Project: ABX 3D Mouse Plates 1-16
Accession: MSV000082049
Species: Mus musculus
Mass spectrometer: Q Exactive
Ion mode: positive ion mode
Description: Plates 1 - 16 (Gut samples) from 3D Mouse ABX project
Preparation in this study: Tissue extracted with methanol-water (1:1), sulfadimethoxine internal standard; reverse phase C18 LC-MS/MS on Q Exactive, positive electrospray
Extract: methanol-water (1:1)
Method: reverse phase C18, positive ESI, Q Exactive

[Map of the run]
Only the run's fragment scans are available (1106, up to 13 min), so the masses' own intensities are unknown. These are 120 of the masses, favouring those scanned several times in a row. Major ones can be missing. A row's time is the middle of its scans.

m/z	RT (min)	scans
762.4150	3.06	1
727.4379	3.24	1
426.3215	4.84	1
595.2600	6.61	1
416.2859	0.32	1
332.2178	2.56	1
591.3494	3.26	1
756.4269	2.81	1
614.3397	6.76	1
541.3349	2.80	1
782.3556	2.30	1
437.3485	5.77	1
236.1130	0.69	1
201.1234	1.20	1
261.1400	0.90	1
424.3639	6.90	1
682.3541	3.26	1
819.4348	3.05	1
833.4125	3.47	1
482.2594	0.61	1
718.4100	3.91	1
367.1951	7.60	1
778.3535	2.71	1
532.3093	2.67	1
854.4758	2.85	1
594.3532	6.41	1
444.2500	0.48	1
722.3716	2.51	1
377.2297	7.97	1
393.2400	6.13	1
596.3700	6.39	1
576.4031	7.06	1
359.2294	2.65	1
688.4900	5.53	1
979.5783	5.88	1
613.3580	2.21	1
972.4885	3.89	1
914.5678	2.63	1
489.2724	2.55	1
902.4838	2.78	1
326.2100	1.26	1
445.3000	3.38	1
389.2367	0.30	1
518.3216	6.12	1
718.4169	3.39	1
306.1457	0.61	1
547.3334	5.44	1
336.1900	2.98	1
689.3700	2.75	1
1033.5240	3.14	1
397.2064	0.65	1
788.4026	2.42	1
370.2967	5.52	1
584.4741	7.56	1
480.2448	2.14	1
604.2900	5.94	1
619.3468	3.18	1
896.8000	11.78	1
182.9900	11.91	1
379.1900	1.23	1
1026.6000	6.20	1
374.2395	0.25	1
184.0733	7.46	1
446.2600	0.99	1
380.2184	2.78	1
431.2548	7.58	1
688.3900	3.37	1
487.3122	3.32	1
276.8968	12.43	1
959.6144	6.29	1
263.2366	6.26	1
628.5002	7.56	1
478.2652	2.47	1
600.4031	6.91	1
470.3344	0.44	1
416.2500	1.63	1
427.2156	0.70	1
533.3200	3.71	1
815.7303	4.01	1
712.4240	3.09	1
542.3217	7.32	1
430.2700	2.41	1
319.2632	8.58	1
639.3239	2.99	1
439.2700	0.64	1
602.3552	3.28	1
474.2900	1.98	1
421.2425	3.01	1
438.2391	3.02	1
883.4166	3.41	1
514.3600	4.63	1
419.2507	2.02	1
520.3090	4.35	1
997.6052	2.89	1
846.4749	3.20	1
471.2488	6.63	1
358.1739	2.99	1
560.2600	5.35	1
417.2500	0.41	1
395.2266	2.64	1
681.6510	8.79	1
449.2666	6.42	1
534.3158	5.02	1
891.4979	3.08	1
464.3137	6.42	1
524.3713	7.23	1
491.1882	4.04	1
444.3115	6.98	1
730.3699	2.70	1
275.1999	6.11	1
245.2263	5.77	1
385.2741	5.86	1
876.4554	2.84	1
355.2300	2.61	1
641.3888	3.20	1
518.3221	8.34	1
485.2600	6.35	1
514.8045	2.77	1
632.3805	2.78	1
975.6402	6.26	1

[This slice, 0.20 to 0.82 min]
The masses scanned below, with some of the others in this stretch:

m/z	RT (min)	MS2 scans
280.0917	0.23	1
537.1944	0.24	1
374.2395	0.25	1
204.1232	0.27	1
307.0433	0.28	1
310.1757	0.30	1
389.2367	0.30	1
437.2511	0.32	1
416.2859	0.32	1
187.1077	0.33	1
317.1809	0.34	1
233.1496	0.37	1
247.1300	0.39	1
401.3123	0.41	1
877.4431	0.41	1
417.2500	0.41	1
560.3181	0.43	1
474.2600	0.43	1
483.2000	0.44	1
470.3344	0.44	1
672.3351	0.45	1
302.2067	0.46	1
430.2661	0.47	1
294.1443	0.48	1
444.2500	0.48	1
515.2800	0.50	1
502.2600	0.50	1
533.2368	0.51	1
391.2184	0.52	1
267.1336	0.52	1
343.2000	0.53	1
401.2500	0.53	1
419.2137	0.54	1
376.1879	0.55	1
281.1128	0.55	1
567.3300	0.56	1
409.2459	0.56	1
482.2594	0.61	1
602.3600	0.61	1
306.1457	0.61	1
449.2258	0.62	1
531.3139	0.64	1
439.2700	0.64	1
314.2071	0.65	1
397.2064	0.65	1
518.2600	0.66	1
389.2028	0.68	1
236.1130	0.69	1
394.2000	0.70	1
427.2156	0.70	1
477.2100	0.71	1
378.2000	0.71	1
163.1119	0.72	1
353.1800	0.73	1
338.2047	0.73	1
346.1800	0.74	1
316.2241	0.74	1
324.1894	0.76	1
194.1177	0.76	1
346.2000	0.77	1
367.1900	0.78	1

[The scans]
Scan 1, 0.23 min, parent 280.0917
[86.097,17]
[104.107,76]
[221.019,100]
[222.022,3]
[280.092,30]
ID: [M+Na]+ of C8H20NO6P: Glycero-3-phosphocholine, C[N+](C)(C)CCOP(=O)([O-])OCC(O)CO. (p = 0.98). Class: Glycerophospholipids.
Ranked candidates for C8H20NO6P [M+Na]+: Glycero-3-phosphocholine, C[N+](C)(C)CCOP(=O)([O-])OCC(O)CO: 98%; other: 2%
Assigned peaks: 86.097: C5H12N+; 104.107: C5H14NO+ choline; 221.019: C5H11NaO6P+; 280.092: precursor

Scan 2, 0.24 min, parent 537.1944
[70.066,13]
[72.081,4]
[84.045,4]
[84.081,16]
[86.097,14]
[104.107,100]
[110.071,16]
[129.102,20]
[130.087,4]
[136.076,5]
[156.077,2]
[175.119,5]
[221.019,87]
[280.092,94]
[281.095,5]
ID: Elutes with scan 1, and together they fit one molecule, C8H20NO6P, as [M+Na]+ there and [2M+Na]+ here. So this ion is probably C16H40N2NaO12P2+.
Assigned peaks: 70.066: C4H8N+; 84.045: C4H6NO+; 84.081: C5H10N+; 86.097: C5H12N+; 104.107: C5H14NO+; 130.087: C6H12NO2+; 136.076: C8H10NO+; 280.092: C8H20NNaO6P+

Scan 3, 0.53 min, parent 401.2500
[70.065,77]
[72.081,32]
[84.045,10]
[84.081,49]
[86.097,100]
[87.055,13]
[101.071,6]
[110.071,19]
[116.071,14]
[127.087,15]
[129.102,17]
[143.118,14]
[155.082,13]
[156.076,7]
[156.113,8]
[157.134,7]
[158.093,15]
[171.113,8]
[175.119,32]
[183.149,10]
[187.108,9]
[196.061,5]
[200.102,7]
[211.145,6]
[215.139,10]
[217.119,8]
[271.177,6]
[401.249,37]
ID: Tentative composition C17H33N6O5+. (p = 0.57).
Assigned peaks: 70.065: C4H8N+; 72.081: C4H10N+; 84.045: C4H6NO+; 84.081: C5H10N+; 86.097: C5H12N+; 87.055: C3H7N2O+; 101.071: C4H9N2O+; 110.071: C5H8N3+; 116.071: C5H10NO2+; 127.087: C6H11N2O+; 143.118: C7H15N2O+; 155.082: C7H11N2O2+; 156.076: C6H10N3O2+; 156.113: C7H14N3O+; 157.134: C8H17N2O+; 158.093: C6H12N3O2+; 171.113: C8H15N2O2+; 175.119: C6H15N4O2+; 183.149: C10H19N2O+; 187.108: C8H15N2O3+; 196.061: C9H10NO4+; 211.145: C11H19N2O2+; 215.139: C10H19N2O3+; 217.119: C9H17N2O4+; 271.177: C12H23N4O3+; 401.249: precursor

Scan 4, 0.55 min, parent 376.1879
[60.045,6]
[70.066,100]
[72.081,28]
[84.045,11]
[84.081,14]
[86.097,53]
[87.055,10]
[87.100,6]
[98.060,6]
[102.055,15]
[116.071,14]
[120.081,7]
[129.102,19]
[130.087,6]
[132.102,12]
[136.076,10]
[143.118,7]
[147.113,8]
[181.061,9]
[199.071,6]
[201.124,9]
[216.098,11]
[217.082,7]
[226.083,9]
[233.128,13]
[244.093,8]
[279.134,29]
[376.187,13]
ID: Small ions: 147.113 C6H15N2O2+, 143.118 C7H15N2O+, 136.076 C8H10NO+, 132.102 C6H14NO2+, 130.087 C6H12NO2+, 120.081 C8H10N+, 116.071 C5H10NO2+, 102.055 C4H8NO2+, 98.060 C5H8NO+, 87.055 C3H7N2O+, 86.097 C5H12N+, 84.081 C5H10N+, 84.045 C4H6NO+, 72.081 C4H10N+, 70.066 C4H8N+, 60.045 C2H6NO+. Commonly read as 86.097 (leucine or isoleucine immonium), 70.066 (proline immonium), though other structures fit. Formula candidates: C19H26N3O5+ 0.10. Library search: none.

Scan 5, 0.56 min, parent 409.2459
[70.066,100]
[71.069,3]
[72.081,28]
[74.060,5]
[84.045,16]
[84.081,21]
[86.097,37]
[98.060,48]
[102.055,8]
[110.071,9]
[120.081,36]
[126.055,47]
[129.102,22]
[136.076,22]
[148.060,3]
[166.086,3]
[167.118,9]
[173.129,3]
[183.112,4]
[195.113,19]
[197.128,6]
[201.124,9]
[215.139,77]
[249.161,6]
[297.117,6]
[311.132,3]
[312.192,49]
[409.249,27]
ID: C20H33N4O5+; most likely C20H32N4O5 as [M+H]+. No structure assigned. (p = 0.96). Class: Polypeptides.
Ranked candidates for C20H32N4O5 [M+H]+: CC(C)C(NC(=O)C1CCCN1C(=O)C1CCCN1C(=O)C1CCCN1)C(=O)O (in silico): 22%; other: 78%
Assigned peaks: 70.066: C4H8N+; 72.081: C4H10N+; 74.060: C3H8NO+; 84.045: C4H6NO+; 84.081: C5H10N+; 86.097: C5H12N+; 98.060: C5H8NO+; 102.055: C4H8NO2+; 110.071: C5H8N3+; 120.081: C8H10N+; 126.055: C6H8NO2+; 136.076: C8H10NO+; 167.118: C9H15N2O+; 195.113: C10H15N2O2+; 197.128: C10H17N2O2+; 201.124: C9H17N2O3+; 215.139: C10H19N2O3+; 249.161: C14H21N2O2+; 312.192: C15H26N3O4+; 409.249: precursor

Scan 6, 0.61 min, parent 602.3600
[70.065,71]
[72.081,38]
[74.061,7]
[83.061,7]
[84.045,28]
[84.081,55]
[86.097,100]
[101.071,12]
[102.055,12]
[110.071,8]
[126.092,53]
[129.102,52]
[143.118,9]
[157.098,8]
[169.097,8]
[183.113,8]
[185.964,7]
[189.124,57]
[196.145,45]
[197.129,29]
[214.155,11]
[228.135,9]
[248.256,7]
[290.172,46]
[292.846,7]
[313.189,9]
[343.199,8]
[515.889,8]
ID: Small ions: 157.098 C7H13N2O2+, 143.118 C7H15N2O+, 126.092 C7H12NO+, 110.071 C5H8N3+, 102.055 C4H8NO2+, 101.071 C4H9N2O+, 86.097 C5H12N+, 84.081 C5H10N+, 84.045 C4H6NO+, 83.061 C4H7N2+, 74.061 C3H8NO+, 72.081 C4H10N+, 70.065 C4H8N+. Commonly read as 86.097 (leucine or isoleucine immonium), 84.081 (lysine or pipecolate immonium), 84.045 (glutamate or glutamine fragment), though other structures fit. Formula: undetermined. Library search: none.

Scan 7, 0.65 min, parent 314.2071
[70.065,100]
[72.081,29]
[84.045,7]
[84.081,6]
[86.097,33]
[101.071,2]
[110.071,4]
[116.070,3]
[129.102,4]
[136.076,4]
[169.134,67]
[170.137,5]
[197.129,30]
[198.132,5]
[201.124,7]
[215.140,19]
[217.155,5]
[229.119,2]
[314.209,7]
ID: Tentatively Pro-Val-Val, CC(C)C(NC(=O)C(NC(=O)C1CCCN1)C(C)C)C(=O)O or a related isomer (C15H27N3O4, [M+H]+). (p = 0.61).
Assigned peaks: 70.065: C4H8N+; 72.081: C4H10N+; 84.045: C4H6NO+; 84.081: C5H10N+; 86.097: C5H12N+; 110.071: C5H8N3+; 136.076: C8H10NO+; 169.134: C9H17N2O+; 197.129: C10H17N2O2+; 201.124: C9H17N2O3+; 215.140: C10H19N2O3+; 217.155: C10H21N2O3+; 314.209: precursor

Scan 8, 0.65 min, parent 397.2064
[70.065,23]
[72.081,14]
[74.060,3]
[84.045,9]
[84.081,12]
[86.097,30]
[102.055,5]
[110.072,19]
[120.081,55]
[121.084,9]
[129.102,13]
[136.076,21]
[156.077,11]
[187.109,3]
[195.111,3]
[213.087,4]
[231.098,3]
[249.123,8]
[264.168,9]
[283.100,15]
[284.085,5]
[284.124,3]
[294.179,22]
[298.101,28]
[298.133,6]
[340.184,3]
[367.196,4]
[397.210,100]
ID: Small ions: 156.077 C6H10N3O2+, 136.076 C8H10NO+, 120.081 C8H10N+, 110.072 C5H8N3+, 102.055 C4H8NO2+, 86.097 C5H12N+, 84.081 C5H10N+, 84.045 C4H6NO+, 74.060 C3H8NO+, 72.081 C4H10N+, 70.065 C4H8N+. Commonly read as 136.076 (tyrosine immonium), 120.081 (phenylalanine immonium), 110.072 (histidine immonium), though other structures fit. Formula: undetermined. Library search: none.

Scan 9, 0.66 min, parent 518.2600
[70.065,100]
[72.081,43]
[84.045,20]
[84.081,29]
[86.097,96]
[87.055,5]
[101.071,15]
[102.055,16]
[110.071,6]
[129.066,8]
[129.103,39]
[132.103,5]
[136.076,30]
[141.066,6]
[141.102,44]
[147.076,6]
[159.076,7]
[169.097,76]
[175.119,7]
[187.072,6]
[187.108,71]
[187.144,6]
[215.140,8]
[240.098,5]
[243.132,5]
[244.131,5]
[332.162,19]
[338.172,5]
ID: Small ions: 169.097 C8H13N2O2+, 159.076 C6H11N2O3+, 147.076 C5H11N2O3+, 141.102 C7H13N2O+, 141.066 C6H9N2O2+, 136.076 C8H10NO+, 129.066 C5H9N2O2+, 110.071 C5H8N3+, 102.055 C4H8NO2+, 101.071 C4H9N2O+, 87.055 C3H7N2O+, 86.097 C5H12N+, 84.081 C5H10N+, 84.045 C4H6NO+, 72.081 C4H10N+, 70.065 C4H8N+. Commonly read as 136.076 (tyrosine immonium), 86.097 (leucine or isoleucine immonium), 84.081 (lysine or pipecolate immonium), though other structures fit. Formula: undetermined. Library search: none.

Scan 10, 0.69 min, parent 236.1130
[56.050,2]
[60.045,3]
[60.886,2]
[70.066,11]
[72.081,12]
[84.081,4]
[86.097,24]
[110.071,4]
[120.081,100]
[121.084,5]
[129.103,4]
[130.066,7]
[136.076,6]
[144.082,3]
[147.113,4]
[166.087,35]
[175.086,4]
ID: The ion is C9H18NO6+. A better scan would help confirm this. (p = 0.98)

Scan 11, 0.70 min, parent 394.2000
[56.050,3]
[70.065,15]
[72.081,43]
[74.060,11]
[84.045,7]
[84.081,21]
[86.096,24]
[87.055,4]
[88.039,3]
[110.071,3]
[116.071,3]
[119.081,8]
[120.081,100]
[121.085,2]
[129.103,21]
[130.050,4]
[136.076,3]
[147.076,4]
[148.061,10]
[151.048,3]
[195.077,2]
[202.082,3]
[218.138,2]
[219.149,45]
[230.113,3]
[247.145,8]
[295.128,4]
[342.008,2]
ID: Small ions: 148.061 C5H10NO4+, 120.081 C8H10N+, 119.081 C4H11N2O2+, 86.096 C5H12N+, 84.081 C5H10N+, 84.045 C4H6NO+, 74.060 C3H8NO+, 72.081 C4H10N+, 70.065 C4H8N+. Commonly read as 120.081 (phenylalanine immonium), 84.081 (lysine or pipecolate immonium), 70.065 (proline immonium), though other structures fit. Formula candidates: C16H32N3O6S+ 0.20. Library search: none.

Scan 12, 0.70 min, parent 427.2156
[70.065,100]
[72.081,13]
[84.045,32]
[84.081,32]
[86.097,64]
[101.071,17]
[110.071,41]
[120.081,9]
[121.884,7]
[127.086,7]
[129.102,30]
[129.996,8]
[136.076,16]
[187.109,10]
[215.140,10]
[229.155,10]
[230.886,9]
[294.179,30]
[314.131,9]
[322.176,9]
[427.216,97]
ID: Tentative composition C17H32N4NaO7+. This ion alone may not settle the call. (p = 0.50).
Assigned peaks: 70.065: C4H8N+; 72.081: C4H10N+; 84.045: C4H6NO+; 84.081: C5H10N+; 86.097: C5H12N+; 101.071: C4H9N2O+; 110.071: C5H8N3+; 120.081: C8H10N+; 127.086: C6H11N2O+; 136.076: C8H10NO+; 215.140: C10H19N2O3+; 229.155: C11H21N2O3+; 294.179: C13H25N3NaO3+; 322.176: C16H24N3O4+; 427.216: precursor

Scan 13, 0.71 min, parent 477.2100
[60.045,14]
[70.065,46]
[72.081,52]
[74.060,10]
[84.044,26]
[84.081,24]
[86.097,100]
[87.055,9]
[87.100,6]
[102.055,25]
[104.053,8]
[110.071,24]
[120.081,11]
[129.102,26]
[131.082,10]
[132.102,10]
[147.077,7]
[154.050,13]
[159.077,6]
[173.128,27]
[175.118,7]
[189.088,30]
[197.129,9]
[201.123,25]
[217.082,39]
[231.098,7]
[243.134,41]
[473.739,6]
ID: C18H33N6O7S+; most likely C18H32N6O7S as [M+H]+. No structure assigned. A better scan would help confirm this. (p = 0.74).
Ranked candidates for C18H32N6O7S [M+H]+: CSCCC(NC(C)=O)C(=O)NC(CCC(=O)O)C(=O)NC(CCCNC(=N)N)C(=O)O (in silico): 14%; other: 86%
Assigned peaks: 60.045: C2H6NO+; 70.065: C4H8N+; 72.081: C4H10N+; 74.060: C3H8NO+; 84.044: C4H6NO+; 84.081: C5H10N+; 86.097: C5H12N+; 87.055: C3H7N2O+; 102.055: C4H8NO2+; 104.053: C4H10NS+; 110.071: C5H8N3+; 120.081: C8H10N+; 131.082: C5H11N2O2+; 132.102: C6H14NO2+; 147.077: C5H11N2O3+; 154.050: C7H8NO3+; 159.077: C6H11N2O3+; 173.128: C8H17N2O2+; 175.118: C6H15N4O2+; 189.088: C7H13N2O4+; 197.129: C10H17N2O2+; 201.123: C9H17N2O3+; 217.082: C8H13N2O5+; 231.098: C9H15N2O5+; 243.134: C11H19N2O4+

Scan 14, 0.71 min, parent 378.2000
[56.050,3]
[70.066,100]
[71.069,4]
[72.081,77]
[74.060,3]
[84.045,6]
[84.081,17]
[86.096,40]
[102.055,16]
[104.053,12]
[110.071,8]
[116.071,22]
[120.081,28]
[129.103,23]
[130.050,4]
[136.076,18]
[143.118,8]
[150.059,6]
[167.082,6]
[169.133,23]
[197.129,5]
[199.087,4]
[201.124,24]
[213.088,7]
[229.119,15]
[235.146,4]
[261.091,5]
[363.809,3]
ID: The ion is C17H29N3NaO5+. This ion alone may not settle the call. (p = 0.90).
Assigned peaks: 70.066: C4H8N+; 72.081: C4H10N+; 84.045: C4H6NO+; 84.081: C5H10N+; 86.096: C5H12N+; 102.055: C4H8NO2+; 110.071: C5H8N3+; 116.071: C5H10NO2+; 120.081: C8H10N+; 136.076: C8H10NO+; 143.118: C7H15N2O+; 167.082: C8H11N2O2+; 169.133: C9H17N2O+; 197.129: C10H17N2O2+; 201.124: C9H17N2O3+

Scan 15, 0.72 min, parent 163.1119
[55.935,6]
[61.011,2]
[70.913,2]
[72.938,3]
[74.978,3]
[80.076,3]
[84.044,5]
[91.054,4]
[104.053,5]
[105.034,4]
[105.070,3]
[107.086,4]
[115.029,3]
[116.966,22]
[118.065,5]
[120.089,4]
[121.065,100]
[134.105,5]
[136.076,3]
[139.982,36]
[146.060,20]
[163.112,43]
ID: C11H15O+; most likely C11H14O as [M+H]+. No structure assigned. (p = 0.87).
Ranked candidates for C11H14O [M+H]+: 4'-Isopropylacetophenone, CC(=O)c1ccc(C(C)C)cc1: 44%; other: 56%
Assigned peaks: 121.065: C8H9O+; 163.112: precursor

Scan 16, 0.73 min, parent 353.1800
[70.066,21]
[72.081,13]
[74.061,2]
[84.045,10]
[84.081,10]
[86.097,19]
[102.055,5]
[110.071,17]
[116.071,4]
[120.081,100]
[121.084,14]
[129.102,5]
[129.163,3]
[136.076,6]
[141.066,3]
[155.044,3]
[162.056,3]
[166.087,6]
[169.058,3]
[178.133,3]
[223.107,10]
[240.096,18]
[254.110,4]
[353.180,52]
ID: C14H26N4NaO5+; most likely C14H26N4O5 as [M+Na]+. No structure assigned. This ion alone may not settle the call. (p = 0.84).
Assigned peaks: 70.066: C4H8N+; 72.081: C4H10N+; 84.045: C4H6NO+; 84.081: C5H10N+; 86.097: C5H12N+; 102.055: C4H8NO2+; 110.071: C5H8N3+; 120.081: C8H10N+; 136.076: C8H10NO+; 166.087: C9H12NO2+; 223.107: C11H15N2O3+; 240.096: C8H15N3NaO4+; 353.180: precursor

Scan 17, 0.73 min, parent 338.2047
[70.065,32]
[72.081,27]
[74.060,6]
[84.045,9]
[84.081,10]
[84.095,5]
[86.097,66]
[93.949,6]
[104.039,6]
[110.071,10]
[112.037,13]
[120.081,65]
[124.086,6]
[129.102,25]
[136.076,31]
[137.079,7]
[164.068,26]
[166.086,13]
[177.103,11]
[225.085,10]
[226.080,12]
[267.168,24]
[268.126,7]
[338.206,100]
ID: Tentative composition C15H29N3NaO4+. (p = 0.69).
Assigned peaks: 70.065: C4H8N+; 72.081: C4H10N+; 74.060: C3H8NO+; 84.045: C4H6NO+; 84.081: C5H10N+; 86.097: C5H12N+; 110.071: C5H8N3+; 112.037: C3H7NNaO2+; 120.081: C8H10N+; 124.086: C6H10N3+; 136.076: C8H10NO+; 164.068: C7H11NNaO2+; 166.086: C9H12NO2+; 177.103: C10H13N2O+; 225.085: C8H14N2NaO4+; 226.080: C7H13N3NaO4+; 267.168: C12H24N2NaO3+; 268.126: C10H19N3NaO4+; 338.206: precursor

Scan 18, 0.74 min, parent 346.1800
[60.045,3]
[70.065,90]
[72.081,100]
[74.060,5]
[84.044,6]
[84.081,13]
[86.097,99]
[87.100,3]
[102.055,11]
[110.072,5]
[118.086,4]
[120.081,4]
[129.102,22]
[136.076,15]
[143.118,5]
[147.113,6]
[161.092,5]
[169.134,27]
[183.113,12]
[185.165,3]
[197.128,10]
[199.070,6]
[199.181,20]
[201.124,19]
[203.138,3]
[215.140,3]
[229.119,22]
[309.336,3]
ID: Tentatively Pro-Val-Met, CSCCC(NC(=O)C(NC(=O)C1CCCN1)C(C)C)C(=O)O or a related isomer (C15H27N3O4S, [M+H]+). (p = 0.68). Class: Carboxylic acids and derivatives.
Assigned peaks: 70.065: C4H8N+; 72.081: C4H10N+; 74.060: C3H8NO+; 84.044: C4H6NO+; 84.081: C5H10N+; 86.097: C5H12N+; 102.055: C4H8NO2+; 110.072: C5H8N3+; 136.076: C8H10NO+; 143.118: C7H15N2O+; 147.113: C6H15N2O2+; 161.092: C6H13N2O3+; 169.134: C9H17N2O+; 183.113: C9H15N2O2+; 199.181: C11H23N2O+; 201.124: C9H17N2O3+; 229.119: C10H17N2O4+

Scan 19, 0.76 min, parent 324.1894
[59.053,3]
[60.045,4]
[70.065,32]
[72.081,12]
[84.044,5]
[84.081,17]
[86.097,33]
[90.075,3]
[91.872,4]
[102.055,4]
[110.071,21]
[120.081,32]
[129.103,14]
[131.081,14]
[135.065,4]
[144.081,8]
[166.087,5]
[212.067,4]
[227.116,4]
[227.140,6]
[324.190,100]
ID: Small ions: 131.081 C5H11N2O2+, 120.081 C8H10N+, 110.071 C5H8N3+, 102.055 C4H8NO2+, 86.097 C5H12N+, 84.081 C5H10N+, 84.044 C4H6NO+, 72.081 C4H10N+, 70.065 C4H8N+, 60.045 C2H6NO+. Commonly read as 120.081 (phenylalanine immonium), 110.071 (histidine immonium), 86.097 (leucine or isoleucine immonium), though other structures fit. Formula: undetermined. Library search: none.

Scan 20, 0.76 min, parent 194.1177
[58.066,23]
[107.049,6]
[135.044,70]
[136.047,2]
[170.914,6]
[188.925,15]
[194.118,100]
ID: Tentatively (4-carboxyphenyl)methyl-trimethylazanium, C[N+](C)(C)Cc1ccc(C(=O)O)cc1 or a related isomer (C11H16NO2, [M]+). (p = 0.52). Class: Benzene and substituted derivatives.
Ranked candidates for C11H16NO2 [M]+: (4-carboxyphenyl)methyl-trimethylazanium, C[N+](C)(C)Cc1ccc(C(=O)O)cc1: 43%; (3-carboxyphenyl)methyl-trimethylazanium, C[N+](C)(C)Cc1cccc(C(=O)O)c1: 3%; other: 54%
Assigned peaks: 58.066: C3H8N+; 107.049: C7H7O+; 135.044: C8H7O2+; 194.118: precursor

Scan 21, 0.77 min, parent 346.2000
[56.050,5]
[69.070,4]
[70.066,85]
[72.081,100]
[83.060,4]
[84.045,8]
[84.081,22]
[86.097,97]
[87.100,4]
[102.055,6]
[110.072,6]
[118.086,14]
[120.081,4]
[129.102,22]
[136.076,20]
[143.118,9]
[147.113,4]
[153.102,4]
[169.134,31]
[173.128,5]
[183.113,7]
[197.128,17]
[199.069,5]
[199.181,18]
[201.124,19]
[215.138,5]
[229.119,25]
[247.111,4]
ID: Small ions: 169.134 C9H17N2O+, 143.118 C7H15N2O+, 136.076 C8H10NO+, 118.086 C5H12NO2+, 110.072 C5H8N3+, 102.055 C4H8NO2+, 86.097 C5H12N+, 84.081 C5H10N+, 84.045 C4H6NO+, 72.081 C4H10N+, 70.066 C4H8N+, 56.050 C3H6N+. Commonly read as 136.076 (tyrosine immonium), 86.097 (leucine or isoleucine immonium), 84.081 (lysine or pipecolate immonium), though other structures fit. Formula: undetermined. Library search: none.

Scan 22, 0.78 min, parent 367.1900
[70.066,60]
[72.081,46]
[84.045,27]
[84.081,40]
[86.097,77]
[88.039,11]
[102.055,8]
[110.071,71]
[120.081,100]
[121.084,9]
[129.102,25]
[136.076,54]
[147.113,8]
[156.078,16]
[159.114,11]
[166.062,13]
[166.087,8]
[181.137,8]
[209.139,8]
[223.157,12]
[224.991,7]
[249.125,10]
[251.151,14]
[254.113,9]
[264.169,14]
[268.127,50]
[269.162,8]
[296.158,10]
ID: Small ions: 147.113 C6H15N2O2+, 136.076 C8H10NO+, 120.081 C8H10N+, 110.071 C5H8N3+, 102.055 C4H8NO2+, 88.039 C3H6NO2+, 86.097 C5H12N+, 84.081 C5H10N+, 84.045 C4H6NO+, 72.081 C4H10N+, 70.066 C4H8N+. Commonly read as 136.076 (tyrosine immonium), 120.081 (phenylalanine immonium), 110.071 (histidine immonium), though other structures fit. Formula: undetermined. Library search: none.

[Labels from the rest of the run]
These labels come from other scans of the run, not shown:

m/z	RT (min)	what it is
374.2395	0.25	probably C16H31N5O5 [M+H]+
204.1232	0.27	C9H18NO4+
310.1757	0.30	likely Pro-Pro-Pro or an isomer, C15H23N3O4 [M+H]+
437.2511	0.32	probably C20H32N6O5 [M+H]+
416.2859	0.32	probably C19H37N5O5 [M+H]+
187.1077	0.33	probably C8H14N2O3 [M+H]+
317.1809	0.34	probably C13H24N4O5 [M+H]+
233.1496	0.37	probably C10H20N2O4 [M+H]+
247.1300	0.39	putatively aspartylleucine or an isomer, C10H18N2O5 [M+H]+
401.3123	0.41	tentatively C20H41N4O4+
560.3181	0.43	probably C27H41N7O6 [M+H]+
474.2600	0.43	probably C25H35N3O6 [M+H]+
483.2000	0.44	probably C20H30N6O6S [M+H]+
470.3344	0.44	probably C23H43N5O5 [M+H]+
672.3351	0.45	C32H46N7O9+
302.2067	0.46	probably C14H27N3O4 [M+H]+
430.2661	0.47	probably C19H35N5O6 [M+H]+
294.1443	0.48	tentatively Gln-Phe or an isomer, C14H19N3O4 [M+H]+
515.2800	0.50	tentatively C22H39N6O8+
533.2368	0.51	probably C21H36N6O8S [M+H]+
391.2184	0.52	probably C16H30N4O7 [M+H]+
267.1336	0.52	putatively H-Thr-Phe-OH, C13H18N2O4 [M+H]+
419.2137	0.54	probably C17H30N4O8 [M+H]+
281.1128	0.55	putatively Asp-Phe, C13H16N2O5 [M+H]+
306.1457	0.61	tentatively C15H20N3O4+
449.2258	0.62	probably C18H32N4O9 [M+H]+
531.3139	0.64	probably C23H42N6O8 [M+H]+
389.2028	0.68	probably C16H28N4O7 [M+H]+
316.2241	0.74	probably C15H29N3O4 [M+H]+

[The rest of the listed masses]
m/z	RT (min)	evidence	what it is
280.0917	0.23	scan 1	Glycero-3-phosphocholine, C8H20NO6P [M+Na]+
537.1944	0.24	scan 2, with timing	probably [2M+Na]+ of the molecule that gives 280.0917 (Glycero-3-phosphocholine)
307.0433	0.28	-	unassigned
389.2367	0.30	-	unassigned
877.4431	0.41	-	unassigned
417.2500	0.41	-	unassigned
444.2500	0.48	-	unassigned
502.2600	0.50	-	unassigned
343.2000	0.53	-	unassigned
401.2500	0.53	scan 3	tentatively C17H33N6O5+
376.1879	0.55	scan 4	unassigned
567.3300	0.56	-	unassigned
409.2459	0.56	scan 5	probably C20H32N4O5 [M+H]+
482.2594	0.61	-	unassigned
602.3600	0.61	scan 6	unassigned
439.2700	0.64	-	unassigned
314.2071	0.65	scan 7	tentatively Pro-Val-Val or an isomer, C15H27N3O4 [M+H]+
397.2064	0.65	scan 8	unassigned
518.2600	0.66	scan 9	unassigned
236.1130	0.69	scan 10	probably C9H18NO6+
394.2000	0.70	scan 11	unassigned
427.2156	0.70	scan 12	tentatively C17H32N4NaO7+
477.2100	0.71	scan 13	probably C18H32N6O7S [M+H]+
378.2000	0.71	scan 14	probably C17H29N3NaO5+
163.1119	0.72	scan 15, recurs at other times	probably C11H14O [M+H]+ (perhaps background, or a peak's tail)
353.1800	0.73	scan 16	probably C14H26N4O5 [M+Na]+
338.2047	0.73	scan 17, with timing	probably [M+Na]+ of the molecule that gives 316.2241 (C15H29N3O4)
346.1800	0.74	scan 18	tentatively Pro-Val-Met or an isomer, C15H27N3O4S [M+H]+
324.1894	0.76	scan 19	unassigned
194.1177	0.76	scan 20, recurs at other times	tentatively (4-carboxyphenyl)methyl-trimethylazanium or an isomer, C11H16NO2 [M]+, usually a lab contaminant (perhaps background, or a peak's tail)
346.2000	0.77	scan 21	unassigned
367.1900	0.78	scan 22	unassigned

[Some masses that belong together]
- At 0.23 min, 2 masses probably come from one molecule, Glycero-3-phosphocholine (C8H20NO6P): 280.0917 [M+Na]+ and 537.1944 [2M+Na]+.
- At 0.74 min, 2 masses probably come from one molecule, C15H29N3O4: 316.2241 [M+H]+ and 338.2047 [M+Na]+.